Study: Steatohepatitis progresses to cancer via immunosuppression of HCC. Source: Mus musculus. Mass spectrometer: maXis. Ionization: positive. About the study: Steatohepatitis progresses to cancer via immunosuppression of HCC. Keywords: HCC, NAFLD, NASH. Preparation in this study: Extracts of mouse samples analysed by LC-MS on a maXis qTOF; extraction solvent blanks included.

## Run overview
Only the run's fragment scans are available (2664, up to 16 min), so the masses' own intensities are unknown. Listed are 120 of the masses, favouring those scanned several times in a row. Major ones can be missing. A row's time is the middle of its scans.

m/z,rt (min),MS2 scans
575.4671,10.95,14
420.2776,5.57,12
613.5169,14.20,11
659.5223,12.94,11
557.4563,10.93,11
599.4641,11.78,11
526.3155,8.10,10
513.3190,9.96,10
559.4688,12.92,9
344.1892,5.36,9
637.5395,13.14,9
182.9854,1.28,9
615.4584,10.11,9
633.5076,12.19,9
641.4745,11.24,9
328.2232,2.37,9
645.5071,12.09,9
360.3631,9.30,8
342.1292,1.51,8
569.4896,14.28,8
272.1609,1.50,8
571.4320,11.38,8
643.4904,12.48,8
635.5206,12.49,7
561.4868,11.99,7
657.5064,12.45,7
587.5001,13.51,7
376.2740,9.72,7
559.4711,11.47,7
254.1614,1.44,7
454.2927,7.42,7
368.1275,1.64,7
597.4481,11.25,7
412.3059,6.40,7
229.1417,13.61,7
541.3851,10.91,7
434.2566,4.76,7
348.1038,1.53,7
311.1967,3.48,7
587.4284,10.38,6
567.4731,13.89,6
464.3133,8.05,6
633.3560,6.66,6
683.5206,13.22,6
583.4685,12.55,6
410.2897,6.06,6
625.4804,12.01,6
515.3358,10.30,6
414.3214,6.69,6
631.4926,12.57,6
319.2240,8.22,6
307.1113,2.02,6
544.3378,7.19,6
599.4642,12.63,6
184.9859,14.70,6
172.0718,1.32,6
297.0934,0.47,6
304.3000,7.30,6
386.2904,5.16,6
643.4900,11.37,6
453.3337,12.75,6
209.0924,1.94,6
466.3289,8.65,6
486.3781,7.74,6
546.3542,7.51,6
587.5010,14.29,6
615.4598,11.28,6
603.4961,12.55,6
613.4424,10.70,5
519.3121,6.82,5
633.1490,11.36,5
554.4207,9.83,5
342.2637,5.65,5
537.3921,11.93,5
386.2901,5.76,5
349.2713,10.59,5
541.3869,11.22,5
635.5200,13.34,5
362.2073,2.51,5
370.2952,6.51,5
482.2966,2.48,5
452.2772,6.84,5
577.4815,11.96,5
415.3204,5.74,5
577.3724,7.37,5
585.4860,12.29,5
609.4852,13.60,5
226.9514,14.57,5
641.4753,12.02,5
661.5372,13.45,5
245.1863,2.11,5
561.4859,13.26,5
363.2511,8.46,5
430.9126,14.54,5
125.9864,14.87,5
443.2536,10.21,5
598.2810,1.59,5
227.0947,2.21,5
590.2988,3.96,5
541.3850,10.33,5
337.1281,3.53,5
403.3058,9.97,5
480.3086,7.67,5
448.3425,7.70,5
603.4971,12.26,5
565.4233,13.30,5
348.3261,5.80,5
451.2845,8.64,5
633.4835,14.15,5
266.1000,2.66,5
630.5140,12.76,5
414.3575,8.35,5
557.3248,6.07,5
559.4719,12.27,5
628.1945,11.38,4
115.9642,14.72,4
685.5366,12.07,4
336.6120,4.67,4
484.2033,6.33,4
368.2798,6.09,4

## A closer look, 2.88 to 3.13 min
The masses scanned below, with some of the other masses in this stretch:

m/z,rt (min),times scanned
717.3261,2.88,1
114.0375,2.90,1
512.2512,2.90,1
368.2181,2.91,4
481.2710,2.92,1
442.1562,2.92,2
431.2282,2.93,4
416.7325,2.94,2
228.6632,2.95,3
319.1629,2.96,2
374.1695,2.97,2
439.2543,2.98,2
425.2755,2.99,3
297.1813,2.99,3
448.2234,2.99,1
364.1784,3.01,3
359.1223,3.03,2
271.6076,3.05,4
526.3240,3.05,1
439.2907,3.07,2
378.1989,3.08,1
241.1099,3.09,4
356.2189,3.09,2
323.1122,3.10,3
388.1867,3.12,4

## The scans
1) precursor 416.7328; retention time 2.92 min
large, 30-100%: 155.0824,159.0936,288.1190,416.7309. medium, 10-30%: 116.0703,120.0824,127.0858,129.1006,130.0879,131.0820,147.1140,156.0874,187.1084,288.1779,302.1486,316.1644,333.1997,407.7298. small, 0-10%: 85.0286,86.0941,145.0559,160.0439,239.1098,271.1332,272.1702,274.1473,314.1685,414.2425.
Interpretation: By mass alone: 116.0703 C5H10NO2+, 85.0286 C4H5O2+.

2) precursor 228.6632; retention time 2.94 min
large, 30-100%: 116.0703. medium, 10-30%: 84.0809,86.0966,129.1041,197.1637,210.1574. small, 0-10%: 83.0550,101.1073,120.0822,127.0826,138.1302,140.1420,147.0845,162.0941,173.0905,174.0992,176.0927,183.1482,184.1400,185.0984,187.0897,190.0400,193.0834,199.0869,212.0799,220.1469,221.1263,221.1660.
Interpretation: Unassigned.

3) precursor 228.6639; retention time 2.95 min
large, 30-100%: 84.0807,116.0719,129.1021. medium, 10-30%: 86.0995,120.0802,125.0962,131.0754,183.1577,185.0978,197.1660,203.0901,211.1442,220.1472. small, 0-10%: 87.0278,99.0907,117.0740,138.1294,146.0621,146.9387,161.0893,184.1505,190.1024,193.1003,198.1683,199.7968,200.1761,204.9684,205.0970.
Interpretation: Unknown.

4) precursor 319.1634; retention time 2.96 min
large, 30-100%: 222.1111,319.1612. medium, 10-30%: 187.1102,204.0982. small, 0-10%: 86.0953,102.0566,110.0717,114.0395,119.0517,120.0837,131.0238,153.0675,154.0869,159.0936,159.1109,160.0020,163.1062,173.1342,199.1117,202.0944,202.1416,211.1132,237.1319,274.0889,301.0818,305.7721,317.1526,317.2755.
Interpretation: Tentative composition C17H23N2O4+. A better scan would help confirm this.
Peak formulas, by exact mass:
- 319.1612: C17H23N2O4+ (precursor)
- 222.1111: C12H16NO3+ (loss of C5H7NO)
- 211.1132: C15H15O+ (loss of C2H8N2O3)
- 199.1117: C14H15O+ (loss of C3H8N2O3)
- 187.1102: C13H15O+ (loss of C4H8N2O3)
- 163.1062: C6H15N2O3+ (loss of C11H8O)
- 159.1109: C7H15N2O2+ (loss of C10H8O2)
- 154.0869: C8H12NO2+ (loss of C9H11NO2)
- 102.0566: C4H8NO2+
- 86.0953: C5H12N+

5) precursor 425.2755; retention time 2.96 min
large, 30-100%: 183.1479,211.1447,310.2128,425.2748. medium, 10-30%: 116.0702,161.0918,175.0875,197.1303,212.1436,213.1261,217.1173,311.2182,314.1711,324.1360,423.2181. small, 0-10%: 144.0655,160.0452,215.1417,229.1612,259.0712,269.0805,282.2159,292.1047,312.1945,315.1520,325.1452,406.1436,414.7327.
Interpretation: Likely formula C21H36N4O5 ([M+H]+, ion C21H37N4O5+).
Candidates for C21H36N4O5 [M+H]+, with the chance of each:
- CC(C)CC(N)C(=O)N1CCCC1C(=O)NC(C(=O)N1CCCC1C(=O)O)C(C)C (in silico): 0.07
- CCC(C)C(N)C(=O)N1CCCC1C(=O)NC(C(=O)N1CCCC1C(=O)O)C(C)C (in silico): 0.05
- not listed: 0.88
Peak formulas, by exact mass:
- 425.2748: C21H37N4O5+ (precursor)
- 314.1711: C14H24N3O5+ (loss of C7H13N)
- 310.2128: C16H28N3O3+ (loss of C5H9NO2)
- 282.2159: C15H28N3O2+ (loss of C6H9NO3)
- 217.1173: C9H17N2O4+
- 215.1417: C15H19O+
- 213.1261: C15H17O+
- 212.1436: C15H18N+
- 211.1447: C11H19N2O2+
- 183.1479: C10H19N2O+
- 175.0875: C10H11N2O+
- 161.0918: C6H13N2O3+
- 144.0655: C6H10NO3+
- 116.0702: C5H10NO2+

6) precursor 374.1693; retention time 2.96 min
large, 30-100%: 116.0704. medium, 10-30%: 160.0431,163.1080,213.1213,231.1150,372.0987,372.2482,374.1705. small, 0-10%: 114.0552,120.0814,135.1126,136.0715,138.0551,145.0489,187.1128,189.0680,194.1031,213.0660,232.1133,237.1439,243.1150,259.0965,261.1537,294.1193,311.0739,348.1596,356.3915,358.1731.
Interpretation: Likely formula C19H23N3O5 ([M+H]+, ion C19H24N3O5+). A better scan would help confirm this.
Candidates for C19H23N3O5 [M+H]+, with the chance of each:
- O=C1CCC(C(=O)NC(Cc2ccccc2)C(=O)N2CCCC2C(=O)O)N1: 0.14
- C=C(NC(C)=O)C(=O)NC(Cc1ccccc1)C(=O)N1CCCC1C(=O)O (in silico): 0.03
- O=C(NC(Cc1ccc(O)cc1)C(=O)N1CCCC1C(=O)O)C1C=CCN1 (in silico): 0.03
- not listed: 0.80
Peak formulas, by exact mass:
- 374.1705: C19H24N3O5+ (precursor)
- 259.0965: C15H15O4+ (loss of C4H9N3O)
- 243.1150: C14H15N2O2+ (loss of C5H9NO3)
- 232.1133: C17H14N+
- 213.1213: C10H17N2O3+ (loss of C9H7NO2)
- 213.0660: C12H9N2O2+ (loss of C7H15NO3)
- 194.1031: C7H16NO5+ (loss of C12H8N2)
- 189.0680: C15H9+
- 187.1128: C13H15O+ (loss of C6H9N3O4)
- 163.1080: C6H15N2O3+
- 145.0489: C6H9O4+
- 138.0551: C7H8NO2+
- 136.0715: C3H10N3O3+
- 135.1126: C5H15N2O2+
- 120.0814: C8H10N+
- 116.0704: C5H10NO2+
- 114.0552: C5H8NO2+

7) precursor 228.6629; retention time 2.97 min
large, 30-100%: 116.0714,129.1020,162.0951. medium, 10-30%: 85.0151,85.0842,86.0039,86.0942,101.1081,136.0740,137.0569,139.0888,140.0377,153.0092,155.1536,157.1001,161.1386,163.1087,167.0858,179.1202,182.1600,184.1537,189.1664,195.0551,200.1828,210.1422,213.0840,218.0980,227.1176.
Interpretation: Unassigned.

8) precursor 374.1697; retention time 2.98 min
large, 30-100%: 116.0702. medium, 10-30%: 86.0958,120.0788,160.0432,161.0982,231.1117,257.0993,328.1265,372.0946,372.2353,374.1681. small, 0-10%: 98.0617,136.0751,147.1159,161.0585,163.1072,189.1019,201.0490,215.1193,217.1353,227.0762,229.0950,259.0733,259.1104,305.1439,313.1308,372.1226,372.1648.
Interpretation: Likely formula C19H23N3O5 ([M+H]+, ion C19H24N3O5+). A better scan would help confirm this.
Candidates for C19H23N3O5 [M+H]+, with the chance of each:
- O=C1CCC(C(=O)NC(Cc2ccccc2)C(=O)N2CCCC2C(=O)O)N1: 0.14
- C=C(NC(C)=O)C(=O)NC(Cc1ccccc1)C(=O)N1CCCC1C(=O)O (in silico): 0.03
- O=C(NC(Cc1ccc(O)cc1)C(=O)N1CCCC1C(=O)O)C1C=CCN1 (in silico): 0.03
- not listed: 0.80
Peak formulas, by exact mass:
- 374.1681: C19H24N3O5+ (precursor)
- 328.1265: C17H18N3O4+ (loss of C2H6O)
- 231.1117: C13H15N2O2+ (loss of C6H9NO3)
- 229.0950: C13H13N2O2+ (loss of C6H11NO3)
- 217.1353: C13H17N2O+ (loss of C6H7NO4)
- 215.1193: C13H15N2O+ (loss of C6H9NO4)
- 201.0490: C7H9N2O5+ (loss of C12H15N)
- 189.1019: C11H13N2O+ (loss of C8H11NO4)
- 163.1072: C6H15N2O3+
- 161.0585: C10H9O2+
- 147.1159: C11H15+
- 136.0751: C8H10NO+
- 116.0702: C5H10NO2+
- 86.0958: C5H12N+

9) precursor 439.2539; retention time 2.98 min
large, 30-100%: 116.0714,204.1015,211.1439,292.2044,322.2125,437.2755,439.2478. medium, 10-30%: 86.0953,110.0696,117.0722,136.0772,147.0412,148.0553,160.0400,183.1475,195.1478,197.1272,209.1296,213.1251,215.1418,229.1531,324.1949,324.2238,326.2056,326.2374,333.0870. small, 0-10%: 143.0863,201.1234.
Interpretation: By mass alone: 116.0714 C5H10NO2+, 86.0953 C5H12N+.

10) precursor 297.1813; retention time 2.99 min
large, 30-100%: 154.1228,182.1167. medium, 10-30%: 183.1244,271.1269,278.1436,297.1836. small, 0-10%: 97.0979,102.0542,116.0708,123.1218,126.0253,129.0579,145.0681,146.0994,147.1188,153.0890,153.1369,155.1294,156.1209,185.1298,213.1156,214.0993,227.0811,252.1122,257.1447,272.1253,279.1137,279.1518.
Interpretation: Tentative composition C15H25N2O4+.
Peak formulas, by exact mass:
- 297.1836: C15H25N2O4+ (precursor)
- 182.1167: C10H16NO2+ (loss of C5H9NO2)
- 154.1228: C9H16NO+ (loss of C6H9NO3)
- 153.1369: C9H17N2+ (loss of C6H8O4)
- 116.0708: C5H10NO2+ (loss of C10H15NO2)
- 102.0542: C4H8NO2+ (loss of C11H17NO2)

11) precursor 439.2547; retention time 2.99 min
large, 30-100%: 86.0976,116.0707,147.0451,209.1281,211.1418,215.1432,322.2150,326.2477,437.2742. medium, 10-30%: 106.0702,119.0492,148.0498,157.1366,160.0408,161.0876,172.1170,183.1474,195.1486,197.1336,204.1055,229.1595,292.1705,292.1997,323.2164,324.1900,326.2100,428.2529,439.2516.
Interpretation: Tentative composition C21H35N4O6+. A better scan would help confirm this.
Peak formulas, by exact mass:
- 439.2516: C21H35N4O6+ (precursor)
- 324.1900: C16H26N3O4+ (loss of C5H9NO2)
- 292.1997: C16H26N3O2+ (loss of C5H9NO4)
- 292.1705: C20H22NO+
- 229.1595: C16H21O+
- 215.1432: C15H19O+
- 209.1281: C11H17N2O2+
- 197.1336: C15H17+
- 195.1486: C11H19N2O+
- 183.1474: C10H19N2O+
- 160.0408: C9H6NO2+
- 147.0451: C9H7O2+
- 119.0492: C8H7O+
- 116.0707: C5H10NO2+
- 86.0976: C5H12N+

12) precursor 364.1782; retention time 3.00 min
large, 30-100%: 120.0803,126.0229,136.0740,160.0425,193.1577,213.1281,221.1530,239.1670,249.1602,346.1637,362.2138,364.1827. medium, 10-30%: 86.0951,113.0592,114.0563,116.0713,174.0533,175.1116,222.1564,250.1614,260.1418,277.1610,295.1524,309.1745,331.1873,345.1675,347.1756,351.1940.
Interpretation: By mass alone: 116.0713 C5H10NO2+, 114.0563 C5H8NO2+, 86.0951 C5H12N+.

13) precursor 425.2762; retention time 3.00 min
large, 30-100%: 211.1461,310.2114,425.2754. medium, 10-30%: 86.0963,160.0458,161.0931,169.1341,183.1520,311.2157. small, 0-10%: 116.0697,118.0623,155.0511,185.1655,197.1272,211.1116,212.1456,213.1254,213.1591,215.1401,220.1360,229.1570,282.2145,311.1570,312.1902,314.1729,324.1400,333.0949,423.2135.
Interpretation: Likely formula C21H36N4O5 ([M+H]+, ion C21H37N4O5+).
Candidates for C21H36N4O5 [M+H]+, with the chance of each:
- CC(C)CC(N)C(=O)N1CCCC1C(=O)NC(C(=O)N1CCCC1C(=O)O)C(C)C (in silico): 0.07
- CCC(C)C(N)C(=O)N1CCCC1C(=O)NC(C(=O)N1CCCC1C(=O)O)C(C)C (in silico): 0.05
- not listed: 0.88
Peak formulas, by exact mass:
- 425.2754: C21H37N4O5+ (precursor)
- 312.1902: C15H26N3O4+ (loss of C6H11NO)
- 311.1570: C15H23N2O5+ (loss of C6H14N2)
- 310.2114: C16H28N3O3+ (loss of C5H9NO2)
- 282.2145: C15H28N3O2+ (loss of C6H9NO3)
- 215.1401: C10H19N2O3+
- 213.1591: C11H21N2O2+
- 211.1116: C15H15O+
- 197.1272: C10H17N2O2+
- 185.1655: C10H21N2O+
- 169.1341: C9H17N2O+
- 161.0931: C6H13N2O3+
- 116.0697: C5H10NO2+
- 86.0963: C5H12N+

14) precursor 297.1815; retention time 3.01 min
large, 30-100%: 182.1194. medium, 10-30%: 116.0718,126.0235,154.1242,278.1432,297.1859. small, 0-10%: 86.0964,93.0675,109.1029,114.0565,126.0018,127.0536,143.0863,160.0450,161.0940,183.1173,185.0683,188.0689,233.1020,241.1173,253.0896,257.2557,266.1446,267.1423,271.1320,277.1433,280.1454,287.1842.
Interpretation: Tentative composition C15H25N2O4+. A better scan would help confirm this. Much of the strong signal is not assigned to this ion.

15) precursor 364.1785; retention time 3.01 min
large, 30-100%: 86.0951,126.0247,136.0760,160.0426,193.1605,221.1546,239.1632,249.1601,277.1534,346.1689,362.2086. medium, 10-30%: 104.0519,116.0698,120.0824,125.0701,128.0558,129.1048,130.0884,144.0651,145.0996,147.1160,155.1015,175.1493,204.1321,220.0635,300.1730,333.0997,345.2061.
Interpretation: Losses from the precursor: H2O to 346.1689. By mass alone: 116.0698 C5H10NO2+, 86.0951 C5H12N+.

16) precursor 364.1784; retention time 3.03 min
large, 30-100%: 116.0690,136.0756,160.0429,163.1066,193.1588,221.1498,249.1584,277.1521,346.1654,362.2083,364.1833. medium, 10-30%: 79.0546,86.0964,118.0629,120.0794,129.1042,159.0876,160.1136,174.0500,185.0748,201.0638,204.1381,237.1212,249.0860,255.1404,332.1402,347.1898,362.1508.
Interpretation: Losses from the precursor: H2O to 346.1654. By mass alone: 116.0690 C5H10NO2+, 86.0964 C5H12N+, 79.0546 C6H7+.

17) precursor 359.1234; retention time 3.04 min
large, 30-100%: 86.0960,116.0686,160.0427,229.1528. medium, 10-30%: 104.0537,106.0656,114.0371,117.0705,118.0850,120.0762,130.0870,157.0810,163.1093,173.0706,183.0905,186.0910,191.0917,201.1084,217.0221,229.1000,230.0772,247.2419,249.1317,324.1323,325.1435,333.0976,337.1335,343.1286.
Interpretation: Losses from the precursor: C6H8O6 to 183.0905. By mass alone: 118.0850 C5H12NO2+, 106.0656 C7H8N+, 86.0960 C5H12N+.

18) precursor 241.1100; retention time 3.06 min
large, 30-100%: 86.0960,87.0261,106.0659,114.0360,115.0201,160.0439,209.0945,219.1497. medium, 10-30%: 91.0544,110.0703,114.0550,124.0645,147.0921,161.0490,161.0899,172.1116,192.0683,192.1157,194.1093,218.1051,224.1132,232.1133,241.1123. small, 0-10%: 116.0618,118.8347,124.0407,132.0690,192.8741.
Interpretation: By mass alone: 91.0544 C7H7+, 86.0960 C5H12N+.

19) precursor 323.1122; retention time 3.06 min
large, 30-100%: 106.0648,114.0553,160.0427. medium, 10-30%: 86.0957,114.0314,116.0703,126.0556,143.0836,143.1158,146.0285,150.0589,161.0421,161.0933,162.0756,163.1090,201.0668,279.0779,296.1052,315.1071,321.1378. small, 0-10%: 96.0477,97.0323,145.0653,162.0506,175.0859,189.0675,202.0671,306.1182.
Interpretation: By mass alone: 116.0703 C5H10NO2+, 114.0553 C5H8NO2+, 86.0957 C5H12N+.

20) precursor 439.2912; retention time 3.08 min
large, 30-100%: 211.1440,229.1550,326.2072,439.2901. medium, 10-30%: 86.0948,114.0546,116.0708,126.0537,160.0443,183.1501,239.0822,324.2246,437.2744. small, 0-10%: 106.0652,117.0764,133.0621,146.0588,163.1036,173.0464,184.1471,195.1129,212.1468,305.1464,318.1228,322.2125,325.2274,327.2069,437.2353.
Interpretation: Likely formula C22H38N4O5 ([M+H]+, ion C22H39N4O5+). A better scan would help confirm this.
Peak formulas, by exact mass:
- 439.2901: C22H39N4O5+ (precursor)
- 327.2069: C20H27N2O2+
- 326.2072: C16H28N3O4+ (loss of C6H11NO)
- 324.2246: C17H30N3O3+ (loss of C5H9NO2)
- 322.2125: C17H28N3O3+ (loss of C5H11NO2)
- 239.0822: C14H11N2O2+
- 229.1550: C11H21N2O3+
- 211.1440: C11H19N2O2+
- 195.1129: C10H15N2O2+
- 183.1501: C10H19N2O+
- 173.0464: C8H5N4O+
- 146.0588: C9H8NO+
- 133.0621: C4H9N2O3+
- 116.0708: C5H10NO2+
- 114.0546: C5H8NO2+
- 106.0652: C7H8N+
- 86.0948: C5H12N+

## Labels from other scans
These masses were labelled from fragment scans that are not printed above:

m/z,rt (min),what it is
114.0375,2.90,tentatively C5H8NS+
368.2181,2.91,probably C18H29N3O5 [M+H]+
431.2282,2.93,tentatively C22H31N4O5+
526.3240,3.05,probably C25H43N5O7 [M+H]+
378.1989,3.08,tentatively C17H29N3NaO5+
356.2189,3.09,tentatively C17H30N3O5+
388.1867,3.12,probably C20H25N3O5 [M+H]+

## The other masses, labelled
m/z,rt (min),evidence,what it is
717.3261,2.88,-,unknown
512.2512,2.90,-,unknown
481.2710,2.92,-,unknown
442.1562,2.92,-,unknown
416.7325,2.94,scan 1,unknown
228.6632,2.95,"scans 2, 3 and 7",unknown
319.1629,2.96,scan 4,tentatively C17H23N2O4+
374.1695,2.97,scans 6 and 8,probably C19H23N3O5 [M+H]+
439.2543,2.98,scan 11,tentatively C21H35N4O6+
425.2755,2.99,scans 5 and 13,probably C21H36N4O5 [M+H]+
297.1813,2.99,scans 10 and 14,tentatively C15H25N2O4+
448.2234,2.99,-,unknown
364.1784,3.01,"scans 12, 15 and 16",unknown
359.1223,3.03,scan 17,unknown
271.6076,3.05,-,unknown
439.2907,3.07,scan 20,probably C22H38N4O5 [M+H]+
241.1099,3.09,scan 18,unknown
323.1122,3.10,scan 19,unknown